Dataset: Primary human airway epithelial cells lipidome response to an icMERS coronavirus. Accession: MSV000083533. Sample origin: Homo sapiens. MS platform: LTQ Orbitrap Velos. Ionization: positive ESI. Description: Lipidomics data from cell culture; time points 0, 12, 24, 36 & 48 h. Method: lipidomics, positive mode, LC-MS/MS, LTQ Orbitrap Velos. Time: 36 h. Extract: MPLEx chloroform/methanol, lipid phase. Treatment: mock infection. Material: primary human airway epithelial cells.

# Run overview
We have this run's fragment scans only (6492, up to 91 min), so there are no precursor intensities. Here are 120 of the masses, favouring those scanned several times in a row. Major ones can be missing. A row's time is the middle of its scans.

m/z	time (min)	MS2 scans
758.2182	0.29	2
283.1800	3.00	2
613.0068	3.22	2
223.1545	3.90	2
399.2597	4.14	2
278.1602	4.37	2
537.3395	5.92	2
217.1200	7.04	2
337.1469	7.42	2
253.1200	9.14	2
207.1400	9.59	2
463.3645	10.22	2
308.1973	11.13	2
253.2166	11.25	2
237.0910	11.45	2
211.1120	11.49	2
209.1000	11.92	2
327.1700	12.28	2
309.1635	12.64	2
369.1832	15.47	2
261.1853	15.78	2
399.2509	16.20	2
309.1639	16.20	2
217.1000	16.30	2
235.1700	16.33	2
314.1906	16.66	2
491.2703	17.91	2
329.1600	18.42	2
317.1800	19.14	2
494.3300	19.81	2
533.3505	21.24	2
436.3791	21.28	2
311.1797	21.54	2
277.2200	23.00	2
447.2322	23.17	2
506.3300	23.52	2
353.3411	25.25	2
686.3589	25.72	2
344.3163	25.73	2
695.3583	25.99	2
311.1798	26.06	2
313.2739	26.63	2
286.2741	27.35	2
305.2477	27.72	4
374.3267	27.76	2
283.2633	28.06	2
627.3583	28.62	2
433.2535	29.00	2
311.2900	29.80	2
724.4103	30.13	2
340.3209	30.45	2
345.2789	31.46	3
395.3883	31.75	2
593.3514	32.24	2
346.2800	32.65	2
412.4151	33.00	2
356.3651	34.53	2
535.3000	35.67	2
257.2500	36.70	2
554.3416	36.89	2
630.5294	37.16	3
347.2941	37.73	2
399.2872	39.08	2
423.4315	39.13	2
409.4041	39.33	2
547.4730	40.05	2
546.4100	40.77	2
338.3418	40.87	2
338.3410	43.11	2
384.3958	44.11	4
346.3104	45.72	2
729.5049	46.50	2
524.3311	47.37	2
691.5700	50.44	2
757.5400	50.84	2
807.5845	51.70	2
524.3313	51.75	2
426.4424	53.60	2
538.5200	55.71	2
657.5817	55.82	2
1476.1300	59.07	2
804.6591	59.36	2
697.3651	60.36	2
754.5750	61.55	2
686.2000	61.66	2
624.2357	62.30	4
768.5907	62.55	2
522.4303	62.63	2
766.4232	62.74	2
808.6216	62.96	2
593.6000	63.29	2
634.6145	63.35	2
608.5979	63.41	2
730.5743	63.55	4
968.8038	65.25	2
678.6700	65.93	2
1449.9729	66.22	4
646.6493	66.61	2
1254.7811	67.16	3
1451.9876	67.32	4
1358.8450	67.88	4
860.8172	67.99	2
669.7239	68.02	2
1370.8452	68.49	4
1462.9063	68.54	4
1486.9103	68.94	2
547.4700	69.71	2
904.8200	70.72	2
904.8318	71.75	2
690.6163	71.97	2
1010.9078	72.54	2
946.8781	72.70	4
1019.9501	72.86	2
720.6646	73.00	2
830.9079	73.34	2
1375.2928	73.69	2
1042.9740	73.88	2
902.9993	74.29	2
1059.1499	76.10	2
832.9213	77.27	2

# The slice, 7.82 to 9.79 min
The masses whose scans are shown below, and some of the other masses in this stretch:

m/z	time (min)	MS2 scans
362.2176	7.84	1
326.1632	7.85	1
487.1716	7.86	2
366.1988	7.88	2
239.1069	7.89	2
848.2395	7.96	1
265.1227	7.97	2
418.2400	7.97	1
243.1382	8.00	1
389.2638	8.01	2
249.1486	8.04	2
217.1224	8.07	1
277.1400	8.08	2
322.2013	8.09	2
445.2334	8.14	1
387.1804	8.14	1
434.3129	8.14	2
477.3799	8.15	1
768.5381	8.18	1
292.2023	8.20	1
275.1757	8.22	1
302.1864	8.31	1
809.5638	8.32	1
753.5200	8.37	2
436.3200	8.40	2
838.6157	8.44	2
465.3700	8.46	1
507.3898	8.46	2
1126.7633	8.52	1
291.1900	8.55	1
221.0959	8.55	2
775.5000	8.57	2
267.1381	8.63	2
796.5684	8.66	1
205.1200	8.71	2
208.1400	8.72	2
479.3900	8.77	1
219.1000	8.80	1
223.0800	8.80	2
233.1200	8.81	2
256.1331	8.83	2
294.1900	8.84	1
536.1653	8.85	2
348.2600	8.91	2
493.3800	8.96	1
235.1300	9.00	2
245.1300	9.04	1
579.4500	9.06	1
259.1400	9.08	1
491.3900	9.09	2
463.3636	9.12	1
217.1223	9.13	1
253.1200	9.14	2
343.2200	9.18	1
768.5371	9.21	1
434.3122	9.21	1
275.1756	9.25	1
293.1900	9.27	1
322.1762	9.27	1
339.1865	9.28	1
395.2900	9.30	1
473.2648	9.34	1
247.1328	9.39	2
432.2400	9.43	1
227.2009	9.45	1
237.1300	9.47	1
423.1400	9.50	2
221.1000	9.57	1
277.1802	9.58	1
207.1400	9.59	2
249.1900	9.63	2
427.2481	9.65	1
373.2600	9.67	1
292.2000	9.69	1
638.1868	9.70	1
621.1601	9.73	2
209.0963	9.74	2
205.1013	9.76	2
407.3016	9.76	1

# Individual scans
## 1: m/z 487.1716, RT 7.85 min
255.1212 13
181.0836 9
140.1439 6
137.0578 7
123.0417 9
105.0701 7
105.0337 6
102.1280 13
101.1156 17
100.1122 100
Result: By mass alone: 140.1439 C9H18N+, 105.0701 C8H9+, 102.1280 C6H16N+, 100.1122 C6H14N+. No formula scored well. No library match.

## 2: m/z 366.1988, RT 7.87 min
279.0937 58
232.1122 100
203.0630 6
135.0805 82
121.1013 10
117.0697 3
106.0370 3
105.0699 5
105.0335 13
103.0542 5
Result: By mass alone: 135.0805 C9H11O+, 121.1013 C9H13+. Tentative formulas, best first: C24H29ClN+, score 0.12. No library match.

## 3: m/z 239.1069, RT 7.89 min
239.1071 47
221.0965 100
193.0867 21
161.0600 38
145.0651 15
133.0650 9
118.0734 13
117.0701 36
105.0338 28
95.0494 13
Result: Fragments: 221.0965 C16H13O+, 161.0600 C10H9O2+, 117.0701 C9H9+, 105.0338 C7H5O+. C16H15O2+; most likely C16H14O2 as [M+H]+. No structure assigned. Confidence 0.97.

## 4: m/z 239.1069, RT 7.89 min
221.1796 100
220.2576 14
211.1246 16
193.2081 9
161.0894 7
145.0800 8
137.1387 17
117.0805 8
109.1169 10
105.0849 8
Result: Ion formula C16H15O2+; adduct and structure open. This scan alone may not settle the call. Some main peaks are unassigned, so the spectrum may be mixed.

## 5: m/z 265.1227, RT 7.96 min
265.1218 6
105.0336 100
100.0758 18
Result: Ion formula C18H17O2+; adduct and structure open. Confidence 1.00.

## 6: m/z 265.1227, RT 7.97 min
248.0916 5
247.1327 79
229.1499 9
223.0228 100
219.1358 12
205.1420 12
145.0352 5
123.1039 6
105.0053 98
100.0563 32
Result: Ion formula C18H17O2+; adduct and structure open. This scan alone may not settle the call. Some main peaks are unassigned, so the spectrum may be mixed.

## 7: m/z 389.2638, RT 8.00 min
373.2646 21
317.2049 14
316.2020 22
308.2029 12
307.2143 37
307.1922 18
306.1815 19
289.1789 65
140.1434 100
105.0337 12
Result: By mass alone: 140.1434 C9H18N+. Tentative formulas, best first: C19H37N2O6+, score 0.11. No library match.

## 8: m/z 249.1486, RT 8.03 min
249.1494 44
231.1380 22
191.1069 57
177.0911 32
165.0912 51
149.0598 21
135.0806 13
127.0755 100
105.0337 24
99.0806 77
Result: Assigned ions: 191.1069 C12H15O2+, 177.0911 C11H13O2+, 165.0912 C10H13O2+, 127.0755 C7H11O2+, 105.0337 C7H5O+, 99.0806 C6H11O+. Ion formula C15H21O3+; adduct and structure open. Confidence 0.99.

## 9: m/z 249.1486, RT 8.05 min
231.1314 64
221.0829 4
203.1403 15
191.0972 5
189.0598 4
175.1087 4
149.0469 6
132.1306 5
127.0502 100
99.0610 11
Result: Ion formula C15H21O3+; adduct and structure open. This scan alone may not settle the call. Some main peaks are unassigned, so the spectrum may be mixed.

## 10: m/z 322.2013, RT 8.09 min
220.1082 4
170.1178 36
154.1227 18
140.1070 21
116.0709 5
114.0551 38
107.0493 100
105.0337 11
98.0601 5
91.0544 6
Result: Fragments: 170.1178 C9H16NO2+, 140.1070 C8H14NO+, 114.0551 C5H8NO2+, 107.0493 C7H7O+. Ion formula C18H28NO4+; adduct and structure open. Confidence 0.95.

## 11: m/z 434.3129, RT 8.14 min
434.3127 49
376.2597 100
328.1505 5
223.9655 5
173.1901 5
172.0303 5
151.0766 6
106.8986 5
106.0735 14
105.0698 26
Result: By mass alone: 105.0698 C8H9+. No formula scored well. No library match.

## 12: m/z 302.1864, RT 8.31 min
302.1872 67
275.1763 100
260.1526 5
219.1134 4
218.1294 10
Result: Peaks explained: 275.1763 C16H23N2O2+, 219.1134 C12H15N2O2+, 218.1294 C12H16N3O+. C17H24N3O2+; most likely C17H23N3O2 as [M+H]+. No structure assigned. Confidence 0.95.

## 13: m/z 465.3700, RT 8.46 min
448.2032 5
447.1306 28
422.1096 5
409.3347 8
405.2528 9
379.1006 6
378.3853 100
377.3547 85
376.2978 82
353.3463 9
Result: Tentative composition C30H50NaO2+. Some main peaks are unassigned, so the spectrum may be mixed.

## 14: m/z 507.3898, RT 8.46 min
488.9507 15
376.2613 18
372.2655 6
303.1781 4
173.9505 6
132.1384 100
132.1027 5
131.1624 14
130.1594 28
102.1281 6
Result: By mass alone: 132.1384 C7H18NO+, 130.1594 C8H20N+, 102.1281 C6H16N+. Tentative formulas, best first: C28H51N4O4+, score 0.15. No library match.

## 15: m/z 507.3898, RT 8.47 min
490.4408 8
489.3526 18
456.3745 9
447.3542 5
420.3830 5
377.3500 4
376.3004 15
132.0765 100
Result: Assigned product ions: 420.3830 C27H50NO2+, 376.3004 C27H38N+, 132.0765 C4H10N3O2+. Tentative composition C28H51N4O4+. Confidence 0.66.

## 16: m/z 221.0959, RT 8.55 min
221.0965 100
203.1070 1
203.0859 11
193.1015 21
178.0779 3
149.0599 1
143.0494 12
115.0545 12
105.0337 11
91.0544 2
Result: Precursor loses H2O to 203.0859, CO to 193.1015, C6H6 to 143.0494. Assigned ions: 203.0859 C16H11+, 193.1015 C15H13+, 143.0494 C10H7O+, 115.0545 C9H7+. C16H13O+; most likely C16H12O as [M+H]+. No structure assigned. Confidence 0.89.
Ranked candidates for C16H12O [M+H]+: 0.45 2,5-diphenylfuran, c1ccc(-c2ccc(-c3ccccc3)o2)cc1; 0.55 other

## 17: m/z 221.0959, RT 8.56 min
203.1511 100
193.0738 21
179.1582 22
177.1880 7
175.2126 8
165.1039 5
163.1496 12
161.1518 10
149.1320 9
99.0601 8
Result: Ion formula C16H13O+; adduct and structure open. This scan alone may not settle the call. Some main peaks are unassigned, so the spectrum may be mixed.

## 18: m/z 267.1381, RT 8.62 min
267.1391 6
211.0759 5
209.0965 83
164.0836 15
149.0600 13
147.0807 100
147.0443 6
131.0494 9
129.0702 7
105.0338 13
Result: Tentative formulas, best first: C18H19O2+, score 0.88. Under C18H19O2+: assigned ions: 209.0965 C15H13O+, 149.0600 C9H9O2+, 147.0807 C10H11O+. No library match.

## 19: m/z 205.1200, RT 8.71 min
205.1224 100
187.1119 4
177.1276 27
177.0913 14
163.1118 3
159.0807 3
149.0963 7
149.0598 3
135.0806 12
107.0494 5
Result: Fragment formulas: 177.1276 C12H17O+, 177.0913 C11H13O2+, 135.0806 C9H11O+. C13H17O2+; most likely C13H16O2 as [M+H]+. No structure assigned. Confidence 0.80.

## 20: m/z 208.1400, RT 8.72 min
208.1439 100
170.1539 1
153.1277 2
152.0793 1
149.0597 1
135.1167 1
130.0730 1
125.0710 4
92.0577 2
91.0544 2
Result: No formula scored well. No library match.

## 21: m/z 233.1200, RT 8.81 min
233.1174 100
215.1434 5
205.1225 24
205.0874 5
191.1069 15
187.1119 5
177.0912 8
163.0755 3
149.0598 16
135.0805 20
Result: Fragments: 205.1225 C13H17O2+, 149.0598 C9H9O2+, 135.0805 C9H11O+. Ion formula C14H17O3+; adduct and structure open. Confidence 0.92.

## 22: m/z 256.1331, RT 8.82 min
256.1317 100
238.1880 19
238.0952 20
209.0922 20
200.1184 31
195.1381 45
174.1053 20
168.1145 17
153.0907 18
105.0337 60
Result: Peaks explained: 153.0907 C9H13O2+, 105.0337 C7H5O+. Tentative composition C16H18NO2+.

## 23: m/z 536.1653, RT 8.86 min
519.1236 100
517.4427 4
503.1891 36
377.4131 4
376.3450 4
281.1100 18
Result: Reads as siloxane background ion. This scan alone may not settle the call. Confidence 0.93.

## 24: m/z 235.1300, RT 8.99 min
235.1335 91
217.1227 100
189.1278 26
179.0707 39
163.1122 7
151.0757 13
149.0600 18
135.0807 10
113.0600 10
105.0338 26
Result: Peaks explained: 217.1227 C14H17O2+, 189.1278 C13H17O+, 179.0707 C10H11O3+, 151.0757 C9H11O2+, 149.0600 C9H9O2+, 105.0338 C7H5O+. C14H19O3+; most likely C14H18O3 as [M+H]+. No structure assigned. Confidence 0.82.

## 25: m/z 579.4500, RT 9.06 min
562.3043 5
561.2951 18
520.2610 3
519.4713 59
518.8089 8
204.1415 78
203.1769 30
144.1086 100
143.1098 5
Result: Tentative composition C30H64N2O6P+. Some main peaks are unassigned, so the spectrum may be mixed.

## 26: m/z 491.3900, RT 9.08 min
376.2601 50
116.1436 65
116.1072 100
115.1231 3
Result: By mass alone: 116.1436 C7H18N+, 116.1072 C6H14NO+. No formula scored well. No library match.

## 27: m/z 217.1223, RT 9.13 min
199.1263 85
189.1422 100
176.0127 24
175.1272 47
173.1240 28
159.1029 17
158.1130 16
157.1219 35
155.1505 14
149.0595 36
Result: Precursor loses C5H8 to 149.0595. Tentative composition C14H17O2+. This ion alone may not settle the call. Some main peaks are unassigned, so the spectrum may be mixed.

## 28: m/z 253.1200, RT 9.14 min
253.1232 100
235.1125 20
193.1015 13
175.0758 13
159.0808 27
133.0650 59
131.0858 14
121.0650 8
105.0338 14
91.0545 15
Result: By mass alone: 131.0858 C10H11+, 121.0650 C8H9O+, 91.0545 C7H7+. Possible markers: 91.0545 (benzyl or tropylium). No formula scored well. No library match.

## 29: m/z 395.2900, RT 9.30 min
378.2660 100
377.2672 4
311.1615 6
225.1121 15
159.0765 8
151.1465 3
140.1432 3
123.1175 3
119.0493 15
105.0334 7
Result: Peaks explained: 378.2660 C22H36NO4+, 225.1121 C12H17O4+, 159.0765 C6H11N2O3+, 119.0493 C8H7O+. Ion C22H39N2O4+; neutral C22H38N2O4, RDBE 5; structure open.

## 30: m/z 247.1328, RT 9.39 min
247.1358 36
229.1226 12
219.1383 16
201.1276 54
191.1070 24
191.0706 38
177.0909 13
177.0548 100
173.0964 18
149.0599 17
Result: Assigned ions: 201.1276 C14H17O+, 191.0706 C11H11O3+, 177.0548 C10H9O3+. Ion formula C15H19O3+; adduct and structure open. Confidence 1.00.

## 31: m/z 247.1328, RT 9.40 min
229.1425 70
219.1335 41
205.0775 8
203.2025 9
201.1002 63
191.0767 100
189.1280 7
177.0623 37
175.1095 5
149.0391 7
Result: Ion formula C15H19O3+; adduct and structure open. This scan alone may not settle the call. Some main peaks are unassigned, so the spectrum may be mixed.

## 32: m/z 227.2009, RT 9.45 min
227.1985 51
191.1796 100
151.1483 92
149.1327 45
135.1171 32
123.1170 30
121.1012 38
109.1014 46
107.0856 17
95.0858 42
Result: Peaks explained: 191.1796 C14H23+, 151.1483 C11H19+, 109.1014 C8H13+. C14H27O2+; most likely C14H26O2 as [M+H]+. No structure assigned. Confidence 0.99.

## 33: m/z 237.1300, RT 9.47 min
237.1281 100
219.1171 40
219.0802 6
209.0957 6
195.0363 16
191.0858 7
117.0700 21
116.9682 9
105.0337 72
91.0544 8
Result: Fragment formulas: 219.1171 C17H15+, 117.0700 C9H9+, 105.0337 C7H5O+, 91.0544 C7H7+. C17H17O+; most likely C17H16O as [M+H]+. No structure assigned. Confidence 0.87.

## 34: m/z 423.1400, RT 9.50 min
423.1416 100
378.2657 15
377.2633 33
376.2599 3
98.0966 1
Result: Tentative composition C22H24NaO7+. This ion alone may not settle the call.

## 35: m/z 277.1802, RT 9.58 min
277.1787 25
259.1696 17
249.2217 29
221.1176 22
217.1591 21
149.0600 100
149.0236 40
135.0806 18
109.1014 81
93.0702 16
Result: Assigned ions: 221.1176 C13H17O3+, 149.0600 C9H9O2+, 149.0236 C8H5O3+, 109.1014 C8H13+. C17H25O3+; most likely C17H24O3 as [M+H]+. No structure assigned. Confidence 0.98.

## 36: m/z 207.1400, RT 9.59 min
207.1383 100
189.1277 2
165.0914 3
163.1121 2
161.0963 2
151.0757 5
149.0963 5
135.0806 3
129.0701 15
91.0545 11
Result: Peaks explained: 151.0757 C9H11O2+, 129.0701 C10H9+, 91.0545 C7H7+. C13H19O2+; most likely C13H18O2 as [M+H]+. No structure assigned. Confidence 0.78.

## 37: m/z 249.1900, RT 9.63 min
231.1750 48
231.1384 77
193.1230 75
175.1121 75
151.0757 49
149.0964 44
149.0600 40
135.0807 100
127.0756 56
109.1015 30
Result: No formula scored well. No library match.

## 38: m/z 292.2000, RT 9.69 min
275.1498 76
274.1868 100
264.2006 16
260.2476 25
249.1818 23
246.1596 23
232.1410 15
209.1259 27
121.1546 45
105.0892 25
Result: Precursor loses C2H6O to 246.1596. No formula scored well. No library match.

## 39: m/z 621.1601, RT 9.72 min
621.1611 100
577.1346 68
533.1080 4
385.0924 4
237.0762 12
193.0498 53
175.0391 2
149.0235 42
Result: Tentative composition C32H29O13+. This ion alone may not settle the call. Confidence 0.73.

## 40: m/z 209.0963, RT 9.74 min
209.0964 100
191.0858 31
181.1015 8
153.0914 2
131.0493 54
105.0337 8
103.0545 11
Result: Peaks explained: 191.0858 C15H11+, 131.0493 C9H7O+, 105.0337 C7H5O+, 103.0545 C8H7+. C15H13O+; most likely C15H12O as [M+H]+. No structure assigned. Confidence 0.99. Likely class: Linear 1,3-diarylpropanoids.
Ranked candidates for C15H12O [M+H]+: 0.49 Chalcone, O=C(C=Cc1ccccc1)c1ccccc1; 0.51 other

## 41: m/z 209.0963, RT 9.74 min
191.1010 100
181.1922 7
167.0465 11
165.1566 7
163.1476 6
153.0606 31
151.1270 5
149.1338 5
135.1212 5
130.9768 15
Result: Ion formula C15H13O+; adduct and structure open. This scan alone may not settle the call. Some main peaks are unassigned, so the spectrum may be mixed.

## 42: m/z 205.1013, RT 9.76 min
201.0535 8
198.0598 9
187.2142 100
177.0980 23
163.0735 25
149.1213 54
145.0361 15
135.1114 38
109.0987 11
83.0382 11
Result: Tentative composition C16H13+. This ion alone may not settle the call. Some main peaks are unassigned, so the spectrum may be mixed.

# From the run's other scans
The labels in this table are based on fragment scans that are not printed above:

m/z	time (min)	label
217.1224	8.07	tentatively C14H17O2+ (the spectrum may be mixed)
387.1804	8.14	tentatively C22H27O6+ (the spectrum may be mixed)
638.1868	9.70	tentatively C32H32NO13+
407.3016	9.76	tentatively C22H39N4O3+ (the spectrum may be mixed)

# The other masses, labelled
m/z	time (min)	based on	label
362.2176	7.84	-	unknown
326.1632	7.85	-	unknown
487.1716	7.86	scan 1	unknown
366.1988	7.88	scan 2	unknown
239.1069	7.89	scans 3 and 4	probably C16H14O2 [M+H]+
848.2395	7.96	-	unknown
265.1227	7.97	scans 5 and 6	C18H17O2+
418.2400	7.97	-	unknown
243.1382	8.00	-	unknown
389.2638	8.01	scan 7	unknown
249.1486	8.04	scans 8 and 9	C15H21O3+
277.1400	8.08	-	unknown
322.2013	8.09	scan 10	C18H28NO4+
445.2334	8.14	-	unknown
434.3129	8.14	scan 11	unknown
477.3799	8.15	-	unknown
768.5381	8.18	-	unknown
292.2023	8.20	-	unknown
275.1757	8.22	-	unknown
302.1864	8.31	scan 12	probably C17H23N3O2 [M+H]+
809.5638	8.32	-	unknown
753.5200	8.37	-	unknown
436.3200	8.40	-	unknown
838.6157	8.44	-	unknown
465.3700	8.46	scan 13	tentatively C30H50NaO2+ (the spectrum may be mixed)
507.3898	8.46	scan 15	tentatively C28H51N4O4+
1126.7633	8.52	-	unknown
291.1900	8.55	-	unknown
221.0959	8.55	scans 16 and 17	probably C16H12O [M+H]+
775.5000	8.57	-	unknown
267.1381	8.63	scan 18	unknown
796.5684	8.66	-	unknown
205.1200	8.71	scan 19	probably C13H16O2 [M+H]+
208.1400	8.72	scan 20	unknown
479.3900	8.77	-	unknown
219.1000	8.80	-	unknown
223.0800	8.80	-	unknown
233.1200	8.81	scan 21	C14H17O3+
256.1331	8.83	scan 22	tentatively C16H18NO2+
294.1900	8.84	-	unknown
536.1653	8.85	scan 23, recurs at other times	probably a siloxane background ion (perhaps background, or a peak's tail)
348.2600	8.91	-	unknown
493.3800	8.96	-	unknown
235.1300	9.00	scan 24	probably C14H18O3 [M+H]+
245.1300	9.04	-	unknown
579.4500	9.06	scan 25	tentatively C30H64N2O6P+ (the spectrum may be mixed)
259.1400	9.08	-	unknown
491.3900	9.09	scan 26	unknown
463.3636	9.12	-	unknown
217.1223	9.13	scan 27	tentatively C14H17O2+ (the spectrum may be mixed)
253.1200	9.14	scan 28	unknown
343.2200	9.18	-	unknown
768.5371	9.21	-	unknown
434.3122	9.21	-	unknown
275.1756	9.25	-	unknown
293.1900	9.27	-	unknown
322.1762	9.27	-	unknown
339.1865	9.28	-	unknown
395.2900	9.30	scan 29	C22H39N2O4+
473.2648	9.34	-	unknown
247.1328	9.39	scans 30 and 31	C15H19O3+
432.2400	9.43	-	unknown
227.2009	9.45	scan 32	probably C14H26O2 [M+H]+
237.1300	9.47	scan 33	probably C17H16O [M+H]+
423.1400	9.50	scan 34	tentatively C22H24NaO7+
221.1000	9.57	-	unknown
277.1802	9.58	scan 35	probably C17H24O3 [M+H]+
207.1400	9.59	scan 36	probably C13H18O2 [M+H]+
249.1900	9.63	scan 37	unknown
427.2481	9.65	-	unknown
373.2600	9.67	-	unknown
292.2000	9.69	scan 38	unknown
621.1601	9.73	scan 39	tentatively C32H29O13+
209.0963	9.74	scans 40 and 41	probably C15H12O [M+H]+
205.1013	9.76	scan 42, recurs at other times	tentatively C16H13+ (the spectrum may be mixed) (perhaps background, or a peak's tail)